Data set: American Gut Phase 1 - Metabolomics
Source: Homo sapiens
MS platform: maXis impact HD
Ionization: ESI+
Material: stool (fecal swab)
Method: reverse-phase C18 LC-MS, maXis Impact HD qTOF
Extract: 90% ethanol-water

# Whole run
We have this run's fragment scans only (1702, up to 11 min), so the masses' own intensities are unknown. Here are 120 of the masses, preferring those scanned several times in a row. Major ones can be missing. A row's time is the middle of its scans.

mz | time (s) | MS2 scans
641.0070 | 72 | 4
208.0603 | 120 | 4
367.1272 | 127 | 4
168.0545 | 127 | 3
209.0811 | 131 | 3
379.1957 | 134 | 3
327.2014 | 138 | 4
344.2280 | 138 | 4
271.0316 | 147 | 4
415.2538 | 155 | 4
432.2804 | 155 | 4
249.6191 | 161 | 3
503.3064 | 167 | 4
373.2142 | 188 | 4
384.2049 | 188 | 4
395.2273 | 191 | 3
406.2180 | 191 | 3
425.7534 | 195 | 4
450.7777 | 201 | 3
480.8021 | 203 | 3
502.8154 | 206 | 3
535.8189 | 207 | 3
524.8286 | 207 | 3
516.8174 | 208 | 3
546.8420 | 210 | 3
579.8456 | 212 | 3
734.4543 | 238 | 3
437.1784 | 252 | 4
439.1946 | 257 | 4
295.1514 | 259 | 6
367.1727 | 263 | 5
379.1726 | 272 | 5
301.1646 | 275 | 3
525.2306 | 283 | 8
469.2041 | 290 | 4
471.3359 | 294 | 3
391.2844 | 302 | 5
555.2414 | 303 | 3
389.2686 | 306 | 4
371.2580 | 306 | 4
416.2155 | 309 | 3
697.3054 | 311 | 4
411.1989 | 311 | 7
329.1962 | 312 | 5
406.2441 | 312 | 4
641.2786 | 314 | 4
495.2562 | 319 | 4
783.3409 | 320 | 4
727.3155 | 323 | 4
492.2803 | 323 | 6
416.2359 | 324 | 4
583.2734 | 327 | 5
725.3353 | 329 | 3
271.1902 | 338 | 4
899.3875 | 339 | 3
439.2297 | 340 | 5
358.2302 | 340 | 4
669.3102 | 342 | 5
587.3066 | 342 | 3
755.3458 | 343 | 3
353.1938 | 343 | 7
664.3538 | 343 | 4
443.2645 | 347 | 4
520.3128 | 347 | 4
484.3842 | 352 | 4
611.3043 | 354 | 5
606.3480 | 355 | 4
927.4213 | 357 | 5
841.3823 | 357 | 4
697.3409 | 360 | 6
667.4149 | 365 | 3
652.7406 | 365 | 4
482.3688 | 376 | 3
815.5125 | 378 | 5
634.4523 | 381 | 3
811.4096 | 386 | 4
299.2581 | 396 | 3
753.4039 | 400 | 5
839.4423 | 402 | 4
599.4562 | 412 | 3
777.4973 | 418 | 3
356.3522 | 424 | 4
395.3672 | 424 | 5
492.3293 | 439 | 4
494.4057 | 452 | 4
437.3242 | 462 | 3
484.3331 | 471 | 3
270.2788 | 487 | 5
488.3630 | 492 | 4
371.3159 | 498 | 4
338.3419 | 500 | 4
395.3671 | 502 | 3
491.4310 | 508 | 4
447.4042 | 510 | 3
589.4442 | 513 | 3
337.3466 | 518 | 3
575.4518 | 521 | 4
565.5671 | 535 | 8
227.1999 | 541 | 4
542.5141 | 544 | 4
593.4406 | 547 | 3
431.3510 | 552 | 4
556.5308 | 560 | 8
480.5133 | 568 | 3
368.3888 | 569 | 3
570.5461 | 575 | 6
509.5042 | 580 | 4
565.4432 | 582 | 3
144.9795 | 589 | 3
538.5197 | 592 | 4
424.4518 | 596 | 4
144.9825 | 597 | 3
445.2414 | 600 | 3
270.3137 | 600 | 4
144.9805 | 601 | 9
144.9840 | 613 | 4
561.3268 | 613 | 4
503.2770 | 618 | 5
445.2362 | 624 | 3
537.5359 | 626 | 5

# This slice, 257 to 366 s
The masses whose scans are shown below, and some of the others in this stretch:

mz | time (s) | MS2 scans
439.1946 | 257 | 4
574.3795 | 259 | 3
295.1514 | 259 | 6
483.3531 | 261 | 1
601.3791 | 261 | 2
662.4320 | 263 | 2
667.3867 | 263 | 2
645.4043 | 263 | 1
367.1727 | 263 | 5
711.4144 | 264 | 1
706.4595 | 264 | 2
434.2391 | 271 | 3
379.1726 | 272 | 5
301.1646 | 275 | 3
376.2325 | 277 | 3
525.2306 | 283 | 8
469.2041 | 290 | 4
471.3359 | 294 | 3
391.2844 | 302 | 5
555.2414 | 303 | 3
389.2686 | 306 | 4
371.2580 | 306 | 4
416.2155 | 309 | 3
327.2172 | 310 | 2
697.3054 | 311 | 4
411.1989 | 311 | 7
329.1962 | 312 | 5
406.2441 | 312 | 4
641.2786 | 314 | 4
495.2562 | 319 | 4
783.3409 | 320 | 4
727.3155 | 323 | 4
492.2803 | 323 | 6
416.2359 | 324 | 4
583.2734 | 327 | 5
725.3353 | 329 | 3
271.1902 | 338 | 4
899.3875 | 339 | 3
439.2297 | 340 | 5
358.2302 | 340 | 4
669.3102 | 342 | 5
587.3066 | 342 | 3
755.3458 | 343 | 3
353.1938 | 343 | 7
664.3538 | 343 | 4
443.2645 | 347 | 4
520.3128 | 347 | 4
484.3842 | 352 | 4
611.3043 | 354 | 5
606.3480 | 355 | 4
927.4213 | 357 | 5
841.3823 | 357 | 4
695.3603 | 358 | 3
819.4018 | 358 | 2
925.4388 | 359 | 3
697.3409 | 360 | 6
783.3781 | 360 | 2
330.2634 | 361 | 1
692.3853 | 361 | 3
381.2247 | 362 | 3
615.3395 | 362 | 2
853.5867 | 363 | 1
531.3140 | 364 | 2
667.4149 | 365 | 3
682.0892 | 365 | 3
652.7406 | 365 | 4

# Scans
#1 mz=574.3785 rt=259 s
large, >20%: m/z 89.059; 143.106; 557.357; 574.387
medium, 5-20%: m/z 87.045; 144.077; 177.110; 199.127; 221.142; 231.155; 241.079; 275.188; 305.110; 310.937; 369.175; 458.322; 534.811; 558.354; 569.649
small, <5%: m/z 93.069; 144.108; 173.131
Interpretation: [M+NH4]+ of C26H52O12; best candidate, uncertain: CCCCCC(=O)OCCOCCOCCOCCOCCOCCOCCOCCOCCOCCO.
Candidates for C26H52O12 [M+NH4]+, with the chance of each: CCCCCC(=O)OCCOCCOCCOCCOCCOCCOCCOCCOCCOCCO 0.64; CCC(C)(C)C(=O)OCCOCCOCCOCCOCCOCCOCCOCCOCCOCCO 0.04; something else 0.32
Assigned peaks: m/z 173.131 C13H17+; m/z 143.106 C8H15O2+; m/z 89.059 C4H9O2+

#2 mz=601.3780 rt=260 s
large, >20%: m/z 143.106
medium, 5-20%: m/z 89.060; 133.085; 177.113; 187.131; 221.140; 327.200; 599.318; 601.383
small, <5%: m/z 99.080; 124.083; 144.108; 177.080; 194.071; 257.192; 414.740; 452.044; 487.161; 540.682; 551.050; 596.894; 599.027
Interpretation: Ion formula probably C28H57O13+. A better scan would help confirm this.
Candidates for C28H56O13 [M+H]+, with the chance of each: CCC(C)(C)C(=O)OCCOCCOCCOCCOCCOCCOCCOCCOCCOCCOCCO 0.11; CCCCCC(=O)OCCOCCOCCOCCOCCOCCOCCOCCOCCOCCOCCO 0.03; something else 0.86
Assigned peaks: m/z 601.383 C28H57O13+ (precursor); m/z 327.200 C14H31O8+; m/z 143.106 C8H15O2+; m/z 89.060 C4H9O2+

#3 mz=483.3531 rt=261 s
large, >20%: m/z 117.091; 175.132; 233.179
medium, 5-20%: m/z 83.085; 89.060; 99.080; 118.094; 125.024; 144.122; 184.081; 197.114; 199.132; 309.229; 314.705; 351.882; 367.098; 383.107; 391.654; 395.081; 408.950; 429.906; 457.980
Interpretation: Likely PPG (8), CC(O)COC(C)COC(C)COC(C)COC(C)COC(C)COC(C)COC(C)CO (C24H50O9, [M+H]+).
Candidates for C24H50O9 [M+H]+, with the chance of each: PPG (8), CC(O)COC(C)COC(C)COC(C)COC(C)COC(C)COC(C)COC(C)CO 0.83; CC(O)COC(C)COC(C)COC(C)COCC(C)OCC(C)OCC(C)OCC(C)O 0.04; something else 0.13
Assigned peaks: m/z 199.132 C11H19O3+; m/z 175.132 C9H19O3+; m/z 117.091 C6H13O2+; m/z 99.080 C6H11O+; m/z 89.060 C4H9O2+ from *COC(C)CO; m/z 83.085 C6H11+

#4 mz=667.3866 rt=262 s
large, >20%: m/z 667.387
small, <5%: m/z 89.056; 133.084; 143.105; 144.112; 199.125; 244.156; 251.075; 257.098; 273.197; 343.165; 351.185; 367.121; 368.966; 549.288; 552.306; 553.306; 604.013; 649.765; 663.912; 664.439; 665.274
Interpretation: Ion formula probably C30H60NaO14+. This ion alone may not settle the call.

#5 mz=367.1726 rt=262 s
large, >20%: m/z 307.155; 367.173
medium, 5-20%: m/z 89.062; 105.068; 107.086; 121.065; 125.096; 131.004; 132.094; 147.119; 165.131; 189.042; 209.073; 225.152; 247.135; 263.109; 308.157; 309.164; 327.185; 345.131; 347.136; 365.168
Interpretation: Small ions: 107.086 C8H11+.

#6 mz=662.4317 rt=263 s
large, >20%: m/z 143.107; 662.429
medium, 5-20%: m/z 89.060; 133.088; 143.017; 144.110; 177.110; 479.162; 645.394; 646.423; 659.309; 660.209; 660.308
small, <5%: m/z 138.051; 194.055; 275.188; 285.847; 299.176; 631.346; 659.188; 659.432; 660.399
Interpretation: Ion formula probably C30H64NO14+.
Assigned peaks: m/z 662.429 C30H64NO14+ (precursor); m/z 143.107 C8H15O2+; m/z 89.060 C4H9O2+

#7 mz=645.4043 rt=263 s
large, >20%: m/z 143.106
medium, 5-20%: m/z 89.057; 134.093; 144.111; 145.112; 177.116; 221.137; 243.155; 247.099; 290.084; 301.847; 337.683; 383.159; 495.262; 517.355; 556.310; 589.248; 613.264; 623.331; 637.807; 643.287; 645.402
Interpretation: Composition C30H61O14+; not identified further. A better scan would help confirm this.
Assigned peaks: m/z 645.402 C30H61O14+ (precursor); m/z 221.137 C10H21O5+; m/z 143.106 C8H15O2+

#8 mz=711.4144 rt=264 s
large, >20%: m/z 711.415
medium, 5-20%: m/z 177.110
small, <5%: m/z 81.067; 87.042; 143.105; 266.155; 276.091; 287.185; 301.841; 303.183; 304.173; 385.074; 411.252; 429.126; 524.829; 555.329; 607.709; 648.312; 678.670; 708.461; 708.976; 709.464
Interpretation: Ion formula probably C32H64NaO15+. This ion alone may not settle the call.

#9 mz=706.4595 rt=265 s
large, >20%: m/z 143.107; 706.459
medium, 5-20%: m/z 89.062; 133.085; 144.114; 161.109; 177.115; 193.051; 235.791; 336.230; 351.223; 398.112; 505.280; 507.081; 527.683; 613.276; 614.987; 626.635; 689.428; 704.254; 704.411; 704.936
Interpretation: Ion formula probably C32H68NO15+. A better scan would help confirm this.
Assigned peaks: m/z 706.459 C32H68NO15+ (precursor); m/z 689.428 C32H65O15+ (loss of NH3); m/z 398.112 C10H24NO15+; m/z 336.230 C23H30NO+; m/z 143.107 C8H15O2+

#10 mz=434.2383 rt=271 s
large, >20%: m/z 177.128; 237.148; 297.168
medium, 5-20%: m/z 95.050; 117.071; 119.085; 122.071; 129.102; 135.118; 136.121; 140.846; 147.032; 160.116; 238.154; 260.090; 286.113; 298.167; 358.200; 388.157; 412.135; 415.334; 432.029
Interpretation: C20H36NO9+; most likely C20H32O9 as [M+NH4]+. No structure assigned.
Assigned peaks: m/z 297.168 C16H25O5+; m/z 286.113 C9H20NO9+; m/z 237.148 C14H21O3+; m/z 177.128 C12H17O+; m/z 119.085 C9H11+; m/z 95.050 C6H7O+

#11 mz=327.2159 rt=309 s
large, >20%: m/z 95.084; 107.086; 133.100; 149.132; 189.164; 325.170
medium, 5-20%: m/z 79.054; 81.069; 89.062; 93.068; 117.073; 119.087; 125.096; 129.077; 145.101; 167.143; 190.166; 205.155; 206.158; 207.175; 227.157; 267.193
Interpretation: C18H31O5+; most likely C18H30O5 as [M+H]+. No structure assigned.
Assigned peaks: m/z 267.193 C16H27O3+ (loss of C2H4O2); m/z 189.164 C14H21+; m/z 167.143 C11H19O+; m/z 149.132 C11H17+; m/z 145.101 C11H13+; m/z 125.096 C8H13O+; m/z 95.084 C7H11+; m/z 81.069 C6H9+; m/z 79.054 C6H7+

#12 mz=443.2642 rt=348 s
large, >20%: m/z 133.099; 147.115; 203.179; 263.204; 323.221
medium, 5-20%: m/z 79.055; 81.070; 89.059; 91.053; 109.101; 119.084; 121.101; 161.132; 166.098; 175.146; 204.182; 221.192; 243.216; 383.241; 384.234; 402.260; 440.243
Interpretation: C23H39O8+; most likely C23H38O8 as [M+H]+. No structure assigned.
Assigned peaks: m/z 383.241 C21H35O6+ (loss of C2H4O2); m/z 323.221 C19H31O4+; m/z 203.179 C15H23+; m/z 161.132 C12H17+; m/z 121.101 C9H13+; m/z 119.084 C9H11+; m/z 109.101 C8H13+; m/z 91.053 C7H7+; m/z 89.059 C4H9O2+; m/z 81.070 C6H9+; m/z 79.055 C6H7+

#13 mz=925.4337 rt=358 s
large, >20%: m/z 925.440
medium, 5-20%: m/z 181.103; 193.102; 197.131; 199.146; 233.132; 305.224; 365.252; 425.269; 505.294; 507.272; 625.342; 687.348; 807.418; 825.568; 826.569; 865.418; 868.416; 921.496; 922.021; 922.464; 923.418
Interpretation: Ion formula probably C44H70NaO19+. A better scan would help confirm this.
Assigned peaks: m/z 925.440 C44H70NaO19+ (precursor); m/z 865.418 C42H66NaO17+ (loss of C2H4O2); m/z 807.418 C42H63O15+; m/z 425.269 C27H37O4+; m/z 365.252 C18H37O7+; m/z 233.132 C18H17+; m/z 197.131 C15H17+

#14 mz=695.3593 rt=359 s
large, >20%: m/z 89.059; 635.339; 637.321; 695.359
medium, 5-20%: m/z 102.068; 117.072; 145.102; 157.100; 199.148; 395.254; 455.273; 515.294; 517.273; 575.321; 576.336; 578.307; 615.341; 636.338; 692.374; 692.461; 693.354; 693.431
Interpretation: Ion formula probably C36H55O13+. A better scan would help confirm this.

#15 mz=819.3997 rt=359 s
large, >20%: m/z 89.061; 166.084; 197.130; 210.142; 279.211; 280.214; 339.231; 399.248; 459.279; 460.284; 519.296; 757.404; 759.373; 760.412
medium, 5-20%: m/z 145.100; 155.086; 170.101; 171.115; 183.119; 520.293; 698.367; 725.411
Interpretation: Ion formula probably C39H63O18+. A better scan would help confirm this.

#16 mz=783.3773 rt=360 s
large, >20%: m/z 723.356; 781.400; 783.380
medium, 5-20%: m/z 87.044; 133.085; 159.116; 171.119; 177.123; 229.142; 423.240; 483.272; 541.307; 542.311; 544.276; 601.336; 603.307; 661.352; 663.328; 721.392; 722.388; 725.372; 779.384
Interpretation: Mass differences fit C2H4O2 to 723.356. Small ions: 159.116 C12H15+, 87.044 C4H7O2+.

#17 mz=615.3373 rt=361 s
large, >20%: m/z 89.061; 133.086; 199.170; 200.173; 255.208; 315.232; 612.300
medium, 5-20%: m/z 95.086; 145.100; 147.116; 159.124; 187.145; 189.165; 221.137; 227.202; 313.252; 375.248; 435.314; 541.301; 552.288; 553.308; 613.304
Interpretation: Ion formula probably C31H51O12+.
Candidates for C31H50O12 [M+H]+, with the chance of each: CC12CCC3C(CCC4CC(OC5OC(CO)C(OC6OC(CO)C(O)C(O)C6O)C(O)C5O)CCC43C)C1CCC2=O 0.12; something else 0.88
Assigned peaks: m/z 552.288 C29H44O10+•; m/z 541.301 C28H45O10+ (loss of C3H6O2); m/z 315.232 C21H31O2+; m/z 313.252 C22H33O+; m/z 221.137 C10H21O5+; m/z 199.170 C12H23O2+; m/z 189.165 C14H21+; m/z 147.116 C11H15+; m/z 95.086 C7H11+

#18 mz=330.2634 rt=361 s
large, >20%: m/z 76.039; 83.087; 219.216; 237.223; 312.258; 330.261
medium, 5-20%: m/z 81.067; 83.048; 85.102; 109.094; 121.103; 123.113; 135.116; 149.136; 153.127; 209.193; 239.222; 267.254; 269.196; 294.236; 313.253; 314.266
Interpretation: Composition C18H36NO4+; not identified further. A better scan would help confirm this.

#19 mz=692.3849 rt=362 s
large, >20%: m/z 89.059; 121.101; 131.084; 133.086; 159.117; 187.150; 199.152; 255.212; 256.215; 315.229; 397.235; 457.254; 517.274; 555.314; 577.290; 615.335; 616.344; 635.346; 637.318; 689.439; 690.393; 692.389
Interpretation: Ion formula probably C33H58NO14+. A better scan would help confirm this.
Assigned peaks: m/z 692.389 C33H58NO14+ (precursor); m/z 635.346 C30H53NO13+•; m/z 616.344 C31H52O12+•; m/z 615.335 C31H51O12+ (loss of C2H7NO2); m/z 577.290 C30H43NO10+•; m/z 555.314 C29H47O10+; m/z 255.212 C19H27+; m/z 159.117 C12H15+; m/z 131.084 C10H11+; m/z 121.101 C9H13+; m/z 89.059 C4H9O2+

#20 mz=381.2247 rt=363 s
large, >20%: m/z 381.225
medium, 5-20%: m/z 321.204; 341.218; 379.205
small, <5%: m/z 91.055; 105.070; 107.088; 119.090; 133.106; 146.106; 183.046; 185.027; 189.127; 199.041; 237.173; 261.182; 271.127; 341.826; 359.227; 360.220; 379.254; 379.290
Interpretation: Ion formula probably C19H34NaO6+.

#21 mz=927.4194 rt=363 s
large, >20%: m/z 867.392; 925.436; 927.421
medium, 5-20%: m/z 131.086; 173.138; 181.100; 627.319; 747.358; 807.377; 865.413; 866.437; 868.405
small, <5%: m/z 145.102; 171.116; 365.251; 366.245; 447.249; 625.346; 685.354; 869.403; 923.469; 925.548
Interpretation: Ion formula probably C43H68NaO20+.
Assigned peaks: m/z 927.421 C43H68NaO20+ (precursor); m/z 867.392 C41H64NaO18+ (loss of C2H4O2); m/z 865.413 C42H66NaO17+ (loss of CH2O3); m/z 685.354 C36H54NaO11+; m/z 625.346 C29H53O14+; m/z 447.249 C27H36NaO4+; m/z 365.251 C18H37O7+; m/z 181.100 C14H13+; m/z 171.116 C13H15+; m/z 145.102 C11H13+; m/z 131.086 C10H11+

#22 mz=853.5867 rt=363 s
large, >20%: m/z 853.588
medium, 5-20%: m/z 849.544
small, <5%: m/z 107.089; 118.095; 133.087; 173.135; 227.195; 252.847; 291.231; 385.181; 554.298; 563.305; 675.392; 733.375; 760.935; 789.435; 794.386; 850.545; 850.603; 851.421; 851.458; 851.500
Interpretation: Ion formula probably C42H86NaO15+. This ion alone may not settle the call.

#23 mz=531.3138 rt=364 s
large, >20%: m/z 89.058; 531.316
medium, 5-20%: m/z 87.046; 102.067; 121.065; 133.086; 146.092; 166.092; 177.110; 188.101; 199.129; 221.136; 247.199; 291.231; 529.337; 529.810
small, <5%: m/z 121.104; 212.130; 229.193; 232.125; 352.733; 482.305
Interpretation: Ion formula probably C27H47O10+. A better scan would help confirm this.

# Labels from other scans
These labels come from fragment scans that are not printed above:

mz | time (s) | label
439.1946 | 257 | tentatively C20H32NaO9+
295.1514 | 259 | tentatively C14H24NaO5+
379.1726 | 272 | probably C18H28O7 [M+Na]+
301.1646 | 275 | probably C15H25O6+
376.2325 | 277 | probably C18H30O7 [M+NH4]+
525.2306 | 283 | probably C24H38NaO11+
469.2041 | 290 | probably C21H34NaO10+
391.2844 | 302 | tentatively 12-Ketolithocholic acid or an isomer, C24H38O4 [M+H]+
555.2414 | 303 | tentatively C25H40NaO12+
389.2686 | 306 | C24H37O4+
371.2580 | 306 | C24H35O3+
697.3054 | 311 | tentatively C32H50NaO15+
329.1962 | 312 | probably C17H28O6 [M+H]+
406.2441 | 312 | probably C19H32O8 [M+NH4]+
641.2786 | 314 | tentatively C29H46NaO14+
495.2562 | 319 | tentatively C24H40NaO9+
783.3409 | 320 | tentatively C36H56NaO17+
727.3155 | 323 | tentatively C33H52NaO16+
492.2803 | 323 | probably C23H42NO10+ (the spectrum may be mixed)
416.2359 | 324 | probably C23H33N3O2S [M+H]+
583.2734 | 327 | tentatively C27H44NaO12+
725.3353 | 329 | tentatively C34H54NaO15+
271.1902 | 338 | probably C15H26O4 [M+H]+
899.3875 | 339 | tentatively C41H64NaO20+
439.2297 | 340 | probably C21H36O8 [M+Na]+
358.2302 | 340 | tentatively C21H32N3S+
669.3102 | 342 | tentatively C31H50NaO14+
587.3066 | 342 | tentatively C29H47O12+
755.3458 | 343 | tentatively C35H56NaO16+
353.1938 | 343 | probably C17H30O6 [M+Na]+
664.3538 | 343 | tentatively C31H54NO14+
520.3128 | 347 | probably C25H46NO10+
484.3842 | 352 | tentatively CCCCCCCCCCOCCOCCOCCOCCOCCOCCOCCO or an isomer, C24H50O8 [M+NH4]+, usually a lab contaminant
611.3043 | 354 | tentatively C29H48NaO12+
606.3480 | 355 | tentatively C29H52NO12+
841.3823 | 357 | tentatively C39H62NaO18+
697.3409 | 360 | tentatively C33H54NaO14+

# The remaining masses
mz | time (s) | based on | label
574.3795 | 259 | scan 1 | tentatively CCCCCC(=O)OCCOCCOCCOCCOCCOCCOCCOCCOCCOCCO, C26H52O12 [M+NH4]+, usually a lab contaminant
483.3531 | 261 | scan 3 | likely PPG (8), C24H50O9 [M+H]+, usually a lab contaminant
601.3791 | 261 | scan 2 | tentatively C28H57O13+, in a PEG-type series, so probably a contaminant
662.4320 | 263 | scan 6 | tentatively C30H64NO14+
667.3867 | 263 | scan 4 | tentatively C30H60NaO14+
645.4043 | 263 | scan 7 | probably C30H61O14+, in a PEG-type series, so probably a contaminant
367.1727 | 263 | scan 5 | unlabelled
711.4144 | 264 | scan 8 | tentatively C32H64NaO15+
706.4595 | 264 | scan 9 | tentatively C32H68NO15+
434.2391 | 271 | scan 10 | probably C20H32O9 [M+NH4]+
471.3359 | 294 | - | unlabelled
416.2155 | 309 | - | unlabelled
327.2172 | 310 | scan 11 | probably C18H30O5 [M+H]+
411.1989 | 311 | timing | probably [M+Na]+ of the molecule that gives 406.2441 (C19H32O8)
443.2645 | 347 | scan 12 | probably C23H38O8 [M+H]+
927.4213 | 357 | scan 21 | tentatively C43H68NaO20+
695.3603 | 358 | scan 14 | tentatively C36H55O13+
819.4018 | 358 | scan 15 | tentatively C39H63O18+
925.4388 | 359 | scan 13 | tentatively C44H70NaO19+
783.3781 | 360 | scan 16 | unlabelled
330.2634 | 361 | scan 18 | probably C18H36NO4+
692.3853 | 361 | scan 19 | tentatively C33H58NO14+
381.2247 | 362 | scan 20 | tentatively C19H34NaO6+
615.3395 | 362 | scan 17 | tentatively C31H51O12+
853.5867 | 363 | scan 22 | tentatively C42H86NaO15+
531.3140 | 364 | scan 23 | tentatively C27H47O10+
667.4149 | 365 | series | likely an ethoxylated polymer, in a series 44.026 Da apart in neutral mass
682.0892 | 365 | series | likely an ethoxylated polymer, in a series 44.026 Da apart in neutral mass
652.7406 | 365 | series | likely an ethoxylated polymer, in a series 44.026 Da apart in neutral mass

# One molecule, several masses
- At 312 s, 2 masses probably come from one molecule, C19H32O8: 406.2441 [M+NH4]+ and 411.1989 [M+Na]+.